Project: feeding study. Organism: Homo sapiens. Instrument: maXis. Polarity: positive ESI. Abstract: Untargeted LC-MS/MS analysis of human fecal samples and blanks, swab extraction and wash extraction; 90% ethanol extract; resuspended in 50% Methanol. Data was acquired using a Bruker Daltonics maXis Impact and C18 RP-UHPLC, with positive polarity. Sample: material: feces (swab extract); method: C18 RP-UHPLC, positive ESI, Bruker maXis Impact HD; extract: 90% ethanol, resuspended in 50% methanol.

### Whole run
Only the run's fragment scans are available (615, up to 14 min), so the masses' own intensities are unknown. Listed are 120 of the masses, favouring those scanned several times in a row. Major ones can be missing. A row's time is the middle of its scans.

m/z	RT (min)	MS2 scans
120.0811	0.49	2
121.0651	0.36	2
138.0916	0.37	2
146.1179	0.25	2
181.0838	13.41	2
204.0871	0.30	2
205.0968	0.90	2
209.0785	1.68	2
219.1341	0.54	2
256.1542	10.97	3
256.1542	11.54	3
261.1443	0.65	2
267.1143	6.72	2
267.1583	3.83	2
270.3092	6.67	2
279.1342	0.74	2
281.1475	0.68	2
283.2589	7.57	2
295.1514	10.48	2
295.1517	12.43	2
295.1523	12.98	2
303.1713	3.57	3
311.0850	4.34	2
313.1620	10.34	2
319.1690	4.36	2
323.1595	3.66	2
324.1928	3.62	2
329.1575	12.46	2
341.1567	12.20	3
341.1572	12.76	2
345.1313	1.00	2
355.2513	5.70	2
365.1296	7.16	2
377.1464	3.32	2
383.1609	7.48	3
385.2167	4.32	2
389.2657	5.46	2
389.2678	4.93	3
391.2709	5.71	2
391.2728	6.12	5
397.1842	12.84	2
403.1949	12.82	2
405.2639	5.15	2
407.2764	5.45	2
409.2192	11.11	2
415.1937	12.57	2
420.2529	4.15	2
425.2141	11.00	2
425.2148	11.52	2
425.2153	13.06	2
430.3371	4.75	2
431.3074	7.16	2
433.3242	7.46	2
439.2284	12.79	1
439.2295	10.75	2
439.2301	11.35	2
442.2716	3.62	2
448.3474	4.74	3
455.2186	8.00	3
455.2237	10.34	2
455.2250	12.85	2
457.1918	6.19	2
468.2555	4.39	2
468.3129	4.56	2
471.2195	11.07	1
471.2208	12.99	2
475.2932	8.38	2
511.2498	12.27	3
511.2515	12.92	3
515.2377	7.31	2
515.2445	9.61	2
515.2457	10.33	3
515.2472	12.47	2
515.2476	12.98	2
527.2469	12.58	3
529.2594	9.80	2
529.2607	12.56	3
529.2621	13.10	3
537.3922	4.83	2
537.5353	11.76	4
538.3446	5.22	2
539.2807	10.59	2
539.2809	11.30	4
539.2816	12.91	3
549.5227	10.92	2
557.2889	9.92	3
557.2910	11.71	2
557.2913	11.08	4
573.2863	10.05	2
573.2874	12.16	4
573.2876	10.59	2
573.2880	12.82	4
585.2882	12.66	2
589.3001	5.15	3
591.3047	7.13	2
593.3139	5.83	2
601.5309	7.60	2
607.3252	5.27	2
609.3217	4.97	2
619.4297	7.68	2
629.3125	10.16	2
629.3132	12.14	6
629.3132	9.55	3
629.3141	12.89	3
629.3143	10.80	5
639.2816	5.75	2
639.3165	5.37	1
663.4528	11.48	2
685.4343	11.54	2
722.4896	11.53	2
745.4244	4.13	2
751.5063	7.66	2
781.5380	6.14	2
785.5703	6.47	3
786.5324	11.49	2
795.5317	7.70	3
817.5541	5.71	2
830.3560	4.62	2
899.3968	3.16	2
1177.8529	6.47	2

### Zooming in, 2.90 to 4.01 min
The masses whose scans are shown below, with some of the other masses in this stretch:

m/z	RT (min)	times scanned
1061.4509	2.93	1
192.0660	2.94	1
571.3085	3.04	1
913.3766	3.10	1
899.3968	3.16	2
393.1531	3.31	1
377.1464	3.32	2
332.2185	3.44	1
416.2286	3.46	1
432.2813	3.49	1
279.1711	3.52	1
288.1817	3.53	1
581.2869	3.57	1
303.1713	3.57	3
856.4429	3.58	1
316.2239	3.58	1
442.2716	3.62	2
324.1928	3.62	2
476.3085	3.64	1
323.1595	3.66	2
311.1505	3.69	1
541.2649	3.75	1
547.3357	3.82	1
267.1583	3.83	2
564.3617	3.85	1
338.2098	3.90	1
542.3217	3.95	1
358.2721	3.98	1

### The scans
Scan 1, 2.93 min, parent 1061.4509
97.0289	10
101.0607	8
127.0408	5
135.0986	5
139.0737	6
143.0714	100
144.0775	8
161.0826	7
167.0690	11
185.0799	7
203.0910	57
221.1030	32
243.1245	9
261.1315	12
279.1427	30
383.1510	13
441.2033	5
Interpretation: Fragments with one fitting formula: 143.0714 C7H11O3+, 101.0607 C5H9O2+, 97.0289 C5H5O2+.

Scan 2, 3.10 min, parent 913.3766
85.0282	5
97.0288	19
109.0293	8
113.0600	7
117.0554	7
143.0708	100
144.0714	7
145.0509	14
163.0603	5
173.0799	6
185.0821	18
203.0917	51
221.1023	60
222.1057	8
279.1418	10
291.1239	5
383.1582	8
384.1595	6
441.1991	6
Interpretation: Fragments with one fitting formula: 143.0708 C7H11O3+, 117.0554 C5H9O3+, 109.0293 C6H5O2+, 97.0288 C5H5O2+, 85.0282 C4H5O2+.

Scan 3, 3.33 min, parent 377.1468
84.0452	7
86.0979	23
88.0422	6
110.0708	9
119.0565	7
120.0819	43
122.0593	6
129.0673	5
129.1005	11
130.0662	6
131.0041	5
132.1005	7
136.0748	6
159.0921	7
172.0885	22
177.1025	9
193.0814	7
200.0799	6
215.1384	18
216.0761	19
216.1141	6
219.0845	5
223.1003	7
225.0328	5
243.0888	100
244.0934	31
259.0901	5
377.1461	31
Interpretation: Likely Riboflavin, Cc1cc2nc3c(=O)[nH]c(=O)nc-3n(CC(O)C(O)C(O)CO)c2cc1C (C17H20N4O6, [M+H]+). Class: Pteridines and derivatives.
Ranked candidates for C17H20N4O6 [M+H]+: Riboflavin, Cc1cc2nc3c(=O)[nH]c(=O)nc-3n(CC(O)C(O)C(O)CO)c2cc1C: 83%; something else: 17%
Fragment ions: 84.0452: C4H6NO+; 110.0708: C5H8N3+; 120.0819: C8H10N+; 130.0662: C9H8N+; 159.0921: C10H11N2+; 172.0885: C12H12O+•; 177.1025: C10H13N2O+; 193.0814: C6H13N2O5+; 216.0761: C11H10N3O2+; 216.1141: C12H14N3O+; 243.0888: C12H11N4O2+; 377.1461: precursor

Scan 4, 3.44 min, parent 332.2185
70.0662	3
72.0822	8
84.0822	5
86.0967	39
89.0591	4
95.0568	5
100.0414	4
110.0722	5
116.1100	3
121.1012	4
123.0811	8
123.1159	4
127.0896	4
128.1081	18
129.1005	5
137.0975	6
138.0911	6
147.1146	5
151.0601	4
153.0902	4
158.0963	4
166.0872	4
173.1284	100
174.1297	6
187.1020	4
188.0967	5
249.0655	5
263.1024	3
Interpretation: Ion C15H30N3O5+, likely [M+H]+ of C15H29N3O5; structure open. Class: Carboxylic acids and derivatives.
Ranked candidates for C15H29N3O5 [M+H]+: Ser-Ile-Ile, CCC(C)C(NC(=O)C(NC(=O)C(N)CO)C(C)CC)C(=O)O: 23%; Ser-Leu-Leu, CC(C)CC(NC(=O)C(CC(C)C)NC(=O)C(N)CO)C(=O)O: 9%; Ser-Ile-Leu, CCC(C)C(NC(=O)C(N)CO)C(=O)NC(CC(C)C)C(=O)O: 8%; Thr-Val-Leu, CC(C)CC(NC(=O)C(NC(=O)C(N)C(C)O)C(C)C)C(=O)O: 8%; Thr-Val-Ile, CCC(C)C(NC(=O)C(NC(=O)C(N)C(C)O)C(C)C)C(=O)O: 7%; something else: 45%
Fragment ions: 86.0967: C5H12N+; 110.0722: C5H8N3+; 128.1081: C7H14NO+; 138.0911: C8H12NO+; 173.1284: C8H17N2O2+

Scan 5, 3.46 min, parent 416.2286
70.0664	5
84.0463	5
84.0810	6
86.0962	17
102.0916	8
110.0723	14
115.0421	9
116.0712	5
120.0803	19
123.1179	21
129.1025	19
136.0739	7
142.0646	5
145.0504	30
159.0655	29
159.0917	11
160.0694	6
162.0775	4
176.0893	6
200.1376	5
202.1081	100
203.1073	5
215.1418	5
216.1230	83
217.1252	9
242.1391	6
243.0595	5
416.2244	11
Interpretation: Ion C20H34NO8+, likely [M+H]+ of C20H33NO8; structure open. A better scan would help confirm this.
Fragment ions: 84.0810: C5H10N+; 86.0962: C5H12N+; 102.0916: C5H12NO+; 116.0712: C5H10NO2+; 120.0803: C8H10N+; 123.1179: C9H15+; 142.0646: C10H8N+; 145.0504: C6H9O4+; 159.0655: C7H11O4+; 162.0775: C6H12NO4+; 202.1081: C9H16NO4+; 203.1073: C13H15O2+; 216.1230: C10H18NO4+; 242.1391: C12H20NO4+; 416.2244: precursor

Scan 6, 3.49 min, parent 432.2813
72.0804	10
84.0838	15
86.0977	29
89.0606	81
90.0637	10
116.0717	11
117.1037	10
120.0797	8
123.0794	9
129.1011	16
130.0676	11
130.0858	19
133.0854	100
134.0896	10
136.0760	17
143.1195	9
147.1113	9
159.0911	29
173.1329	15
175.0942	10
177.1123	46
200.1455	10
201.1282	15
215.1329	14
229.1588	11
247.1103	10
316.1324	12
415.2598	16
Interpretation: Ion formula probably C18H42NO10+.
Fragment ions: 72.0804: C4H10N+; 89.0606: C4H9O2+; 116.0717: C5H10NO2+; 130.0858: C6H12NO2+; 133.0854: C6H13O3+; 136.0760: C8H10NO+; 173.1329: C13H17+; 177.1123: C8H17O4+; 201.1282: C14H17O+; 229.1588: C16H21O+

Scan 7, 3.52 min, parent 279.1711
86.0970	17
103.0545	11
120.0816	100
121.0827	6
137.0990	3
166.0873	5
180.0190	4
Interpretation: [M+H]+ of C15H22N2O3; a weak lead is H-Phe-Leu-OH, CC(C)CC(NC(=O)C(N)Cc1ccccc1)C(=O)O or something close to it. Class: Carboxylic acids and derivatives.
Fragment ions: 86.0970: C5H12N+; 103.0545: C8H7+; 120.0816: C8H10N+; 166.0873: C9H12NO2+

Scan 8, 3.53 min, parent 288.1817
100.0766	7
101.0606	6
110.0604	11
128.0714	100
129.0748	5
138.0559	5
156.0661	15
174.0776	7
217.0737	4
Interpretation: Ranked ion formulas (unconfirmed): C14H26NO5+, score 0.72. The first would be C14H25NO5 as [M+H]+. Assuming C14H26NO5+: fragments: 174.0776 C7H12NO4+, 156.0661 C7H10NO3+, 138.0559 C7H8NO2+, 128.0714 C6H10NO2+, 110.0604 C6H8NO+, 101.0606 C5H9O2+, 100.0766 C5H10NO+.

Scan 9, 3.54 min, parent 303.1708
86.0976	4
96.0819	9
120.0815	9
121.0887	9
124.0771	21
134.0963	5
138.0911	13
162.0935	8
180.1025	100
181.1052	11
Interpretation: Ion formula probably C17H23N2O3+.
Fragment ions: 96.0819: C6H10N+; 120.0815: C8H10N+; 134.0963: C9H12N+; 138.0911: C8H12NO+; 180.1025: C10H14NO2+

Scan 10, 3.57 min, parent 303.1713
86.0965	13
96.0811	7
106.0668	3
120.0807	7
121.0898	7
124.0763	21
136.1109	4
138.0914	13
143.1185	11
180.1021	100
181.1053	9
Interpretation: Ion formula probably C17H23N2O3+.
Fragment ions: 86.0965: C5H12N+; 96.0811: C6H10N+; 120.0807: C8H10N+; 124.0763: C7H10NO+; 138.0914: C8H12NO+; 143.1185: C7H15N2O+; 180.1021: C10H14NO2+

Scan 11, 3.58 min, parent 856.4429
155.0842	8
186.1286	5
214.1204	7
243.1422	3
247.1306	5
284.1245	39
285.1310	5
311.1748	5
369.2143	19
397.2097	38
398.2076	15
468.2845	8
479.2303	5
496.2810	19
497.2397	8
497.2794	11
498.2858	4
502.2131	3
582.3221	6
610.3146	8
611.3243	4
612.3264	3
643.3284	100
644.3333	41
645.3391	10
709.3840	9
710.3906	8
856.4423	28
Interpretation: Ion C37H62N9O14+, likely [M+H]+ of C37H61N9O14; structure open. Class: Carboxylic acids and derivatives.
Ranked candidates for C37H61N9O14 [M+H]+: CCC(C)C(NC(=O)C(CCC(=O)O)NC(=O)CNC(=O)C1CCCN1C(=O)C(NC(=O)C(N)CC(N)=O)C(C)C)C(=O)NC(C(=O)NC(CCC(=O)O)C(=O)O)C(C)C (in silico): 7%; CC(C)CC(NC(=O)C(CCC(=O)O)NC(=O)CNC(=O)C1CCCN1C(=O)C(NC(=O)C(N)CC(N)=O)C(C)C)C(=O)NC(C(=O)NC(CCC(=O)O)C(=O)O)C(C)C (in silico): 4%; something else: 89%
Fragment ions: 186.1286: C13H16N+; 497.2794: C27H37N4O5+; 856.4423: precursor

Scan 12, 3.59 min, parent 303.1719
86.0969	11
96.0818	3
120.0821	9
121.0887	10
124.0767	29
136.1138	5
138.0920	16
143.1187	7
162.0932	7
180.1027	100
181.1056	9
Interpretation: Ion formula probably C17H23N2O3+.
Fragment ions: 86.0969: C5H12N+; 120.0821: C8H10N+; 121.0887: C8H11N+•; 124.0767: C7H10NO+; 138.0920: C8H12NO+; 143.1187: C7H15N2O+; 180.1027: C10H14NO2+

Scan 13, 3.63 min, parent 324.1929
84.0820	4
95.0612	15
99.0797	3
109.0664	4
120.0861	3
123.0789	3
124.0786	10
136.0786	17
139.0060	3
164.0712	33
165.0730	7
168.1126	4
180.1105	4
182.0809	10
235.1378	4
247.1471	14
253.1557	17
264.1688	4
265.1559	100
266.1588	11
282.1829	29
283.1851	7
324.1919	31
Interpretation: Ion formula probably C16H26N3O4+.
Fragment ions: 95.0612: C5H7N2+; 164.0712: C9H10NO2+; 182.0809: C9H12NO3+; 253.1557: C13H21N2O3+ (C3H5NO lost); 265.1559: C14H21N2O3+ (C2H5NO lost); 282.1829: C14H24N3O3+ (C2H2O lost); 324.1919: precursor

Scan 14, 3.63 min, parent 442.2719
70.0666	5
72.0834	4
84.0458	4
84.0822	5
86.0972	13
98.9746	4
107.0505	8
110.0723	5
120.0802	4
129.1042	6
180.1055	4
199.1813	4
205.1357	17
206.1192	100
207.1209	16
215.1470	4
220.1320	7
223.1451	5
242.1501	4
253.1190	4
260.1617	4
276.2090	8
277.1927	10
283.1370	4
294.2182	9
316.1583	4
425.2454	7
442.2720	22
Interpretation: Ion C25H36N3O4+, likely [M+H]+ of C25H35N3O4; structure open. Class: Phenols.
Ranked candidates for C25H35N3O4 [M+H]+: NCCCCN(CCCNC(=O)CCc1ccc(O)cc1)C(=O)CCc1ccc(O)cc1 (in silico): 13%; O=C(CCc1ccc(O)cc1)NCCCCNCCCNC(=O)CCc1ccc(O)cc1 (in silico): 5%; something else: 82%
Fragment ions: 86.0972: C5H12N+; 110.0723: C5H8N3+; 206.1192: C12H16NO2+; 223.1451: C12H19N2O2+; 253.1190: C12H17N2O4+; 260.1617: C11H22N3O4+; 277.1927: C16H25N2O2+; 294.2182: C16H28N3O2+; 425.2454: C25H33N2O4+ (NH3 lost); 442.2720: precursor

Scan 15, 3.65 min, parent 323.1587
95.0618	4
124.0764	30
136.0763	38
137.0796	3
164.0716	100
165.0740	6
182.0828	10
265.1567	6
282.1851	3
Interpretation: Ion formula probably C16H23N2O5+.
Fragment ions: 124.0764: C7H10NO+; 136.0763: C8H10NO+; 164.0716: C9H10NO2+; 265.1567: C14H21N2O3+ (C2H2O2 lost)

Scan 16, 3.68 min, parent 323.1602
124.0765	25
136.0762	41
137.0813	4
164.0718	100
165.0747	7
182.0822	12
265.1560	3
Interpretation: Ion formula probably C16H23N2O5+.
Fragment ions: 124.0765: C7H10NO+; 136.0762: C8H10NO+; 164.0718: C9H10NO2+; 182.0822: C9H12NO3+

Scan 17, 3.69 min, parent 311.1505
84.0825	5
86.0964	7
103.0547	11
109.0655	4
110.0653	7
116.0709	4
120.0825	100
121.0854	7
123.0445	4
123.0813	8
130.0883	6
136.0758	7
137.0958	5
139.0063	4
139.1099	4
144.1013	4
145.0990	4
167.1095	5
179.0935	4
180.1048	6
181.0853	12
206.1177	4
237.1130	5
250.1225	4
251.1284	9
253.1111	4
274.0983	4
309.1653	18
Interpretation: Ion formula probably C17H19N4O2+. Some main peaks are unassigned, so the spectrum may be mixed.

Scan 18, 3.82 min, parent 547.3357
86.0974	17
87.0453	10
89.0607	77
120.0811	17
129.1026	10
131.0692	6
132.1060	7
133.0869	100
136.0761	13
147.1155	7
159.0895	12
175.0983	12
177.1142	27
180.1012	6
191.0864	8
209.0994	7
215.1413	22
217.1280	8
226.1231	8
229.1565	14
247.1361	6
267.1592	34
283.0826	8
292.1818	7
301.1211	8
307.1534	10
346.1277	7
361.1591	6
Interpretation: Fragments with one fitting formula: 133.0869 C6H13O3+, 120.0811 C8H10N+, 89.0607 C4H9O2+, 86.0974 C5H12N+.

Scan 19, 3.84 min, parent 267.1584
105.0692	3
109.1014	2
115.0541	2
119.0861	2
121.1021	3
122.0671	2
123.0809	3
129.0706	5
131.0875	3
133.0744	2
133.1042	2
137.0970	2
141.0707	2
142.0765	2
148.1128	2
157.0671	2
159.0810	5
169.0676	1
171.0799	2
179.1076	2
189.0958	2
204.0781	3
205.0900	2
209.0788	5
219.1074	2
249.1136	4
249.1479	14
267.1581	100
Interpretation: Composition C15H23O4+; not identified further. A better scan would help confirm this.

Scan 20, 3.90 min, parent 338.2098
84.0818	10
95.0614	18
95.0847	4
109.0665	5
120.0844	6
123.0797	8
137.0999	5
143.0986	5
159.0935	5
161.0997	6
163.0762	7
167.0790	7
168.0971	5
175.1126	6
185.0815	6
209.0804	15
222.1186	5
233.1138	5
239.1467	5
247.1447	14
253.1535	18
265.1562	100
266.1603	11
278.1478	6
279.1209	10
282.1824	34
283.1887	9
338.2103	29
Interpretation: Fragments with one fitting formula: 95.0614 C5H7N2+, 84.0818 C5H10N+.

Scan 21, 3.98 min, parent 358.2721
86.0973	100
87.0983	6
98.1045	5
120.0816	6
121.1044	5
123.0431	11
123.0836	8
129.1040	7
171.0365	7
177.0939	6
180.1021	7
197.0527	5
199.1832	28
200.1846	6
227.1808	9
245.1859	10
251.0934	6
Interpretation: Ion C18H36N3O4+, likely [M+H]+ of C18H35N3O4; structure open. A better scan would help confirm this.
Ranked candidates for C18H35N3O4 [M+H]+: Leu-leu-leu, CC(C)CC(N)C(=O)NC(CC(C)C)C(=O)NC(CC(C)C)C(=O)O: 15%; Ile-Ile-Ile, CCC(C)C(N)C(=O)NC(C(=O)NC(C(=O)O)C(C)CC)C(C)CC: 4%; Leu-Ile-Leu, CCC(C)C(NC(=O)C(N)CC(C)C)C(=O)NC(CC(C)C)C(=O)O: 4%; Leu-Leu-Ile, CCC(C)C(NC(=O)C(CC(C)C)NC(=O)C(N)CC(C)C)C(=O)O: 3%; Leu-Ile-Ile, CCC(C)C(NC(=O)C(NC(=O)C(N)CC(C)C)C(C)CC)C(=O)O: 3%; something else: 71%
Fragment ions: 86.0973: C5H12N+; 120.0816: C8H10N+; 180.1021: C10H14NO2+; 227.1808: C17H23+; 245.1859: C12H25N2O3+

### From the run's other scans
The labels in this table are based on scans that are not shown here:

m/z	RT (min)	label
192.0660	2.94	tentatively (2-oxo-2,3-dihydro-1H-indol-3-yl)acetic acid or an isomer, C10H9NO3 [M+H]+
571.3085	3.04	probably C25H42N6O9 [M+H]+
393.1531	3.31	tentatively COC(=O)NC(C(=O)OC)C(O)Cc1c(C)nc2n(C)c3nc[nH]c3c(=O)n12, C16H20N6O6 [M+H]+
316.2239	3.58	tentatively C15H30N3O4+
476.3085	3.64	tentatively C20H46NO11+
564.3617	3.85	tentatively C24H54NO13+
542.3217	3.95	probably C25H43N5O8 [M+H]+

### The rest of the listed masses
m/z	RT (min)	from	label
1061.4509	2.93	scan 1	no label
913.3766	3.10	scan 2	no label
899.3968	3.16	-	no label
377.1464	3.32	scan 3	likely Riboflavin, C17H20N4O6 [M+H]+
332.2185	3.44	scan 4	probably C15H29N3O5 [M+H]+
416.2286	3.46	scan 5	probably C20H33NO8 [M+H]+
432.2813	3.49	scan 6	tentatively C18H42NO10+
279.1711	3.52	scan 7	tentatively H-Phe-Leu-OH or an isomer, C15H22N2O3 [M+H]+
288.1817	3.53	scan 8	no label
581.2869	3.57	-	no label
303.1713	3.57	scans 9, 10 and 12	tentatively C17H23N2O3+
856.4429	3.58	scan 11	probably C37H61N9O14 [M+H]+
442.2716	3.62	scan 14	probably C25H35N3O4 [M+H]+
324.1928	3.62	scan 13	tentatively C16H26N3O4+
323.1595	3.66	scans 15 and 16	tentatively C16H23N2O5+
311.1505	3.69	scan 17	tentatively C17H19N4O2+ (the spectrum may be mixed)
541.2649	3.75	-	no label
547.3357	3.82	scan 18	no label
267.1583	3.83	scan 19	probably C15H23O4+
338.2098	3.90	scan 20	no label
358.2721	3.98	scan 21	probably C18H35N3O4 [M+H]+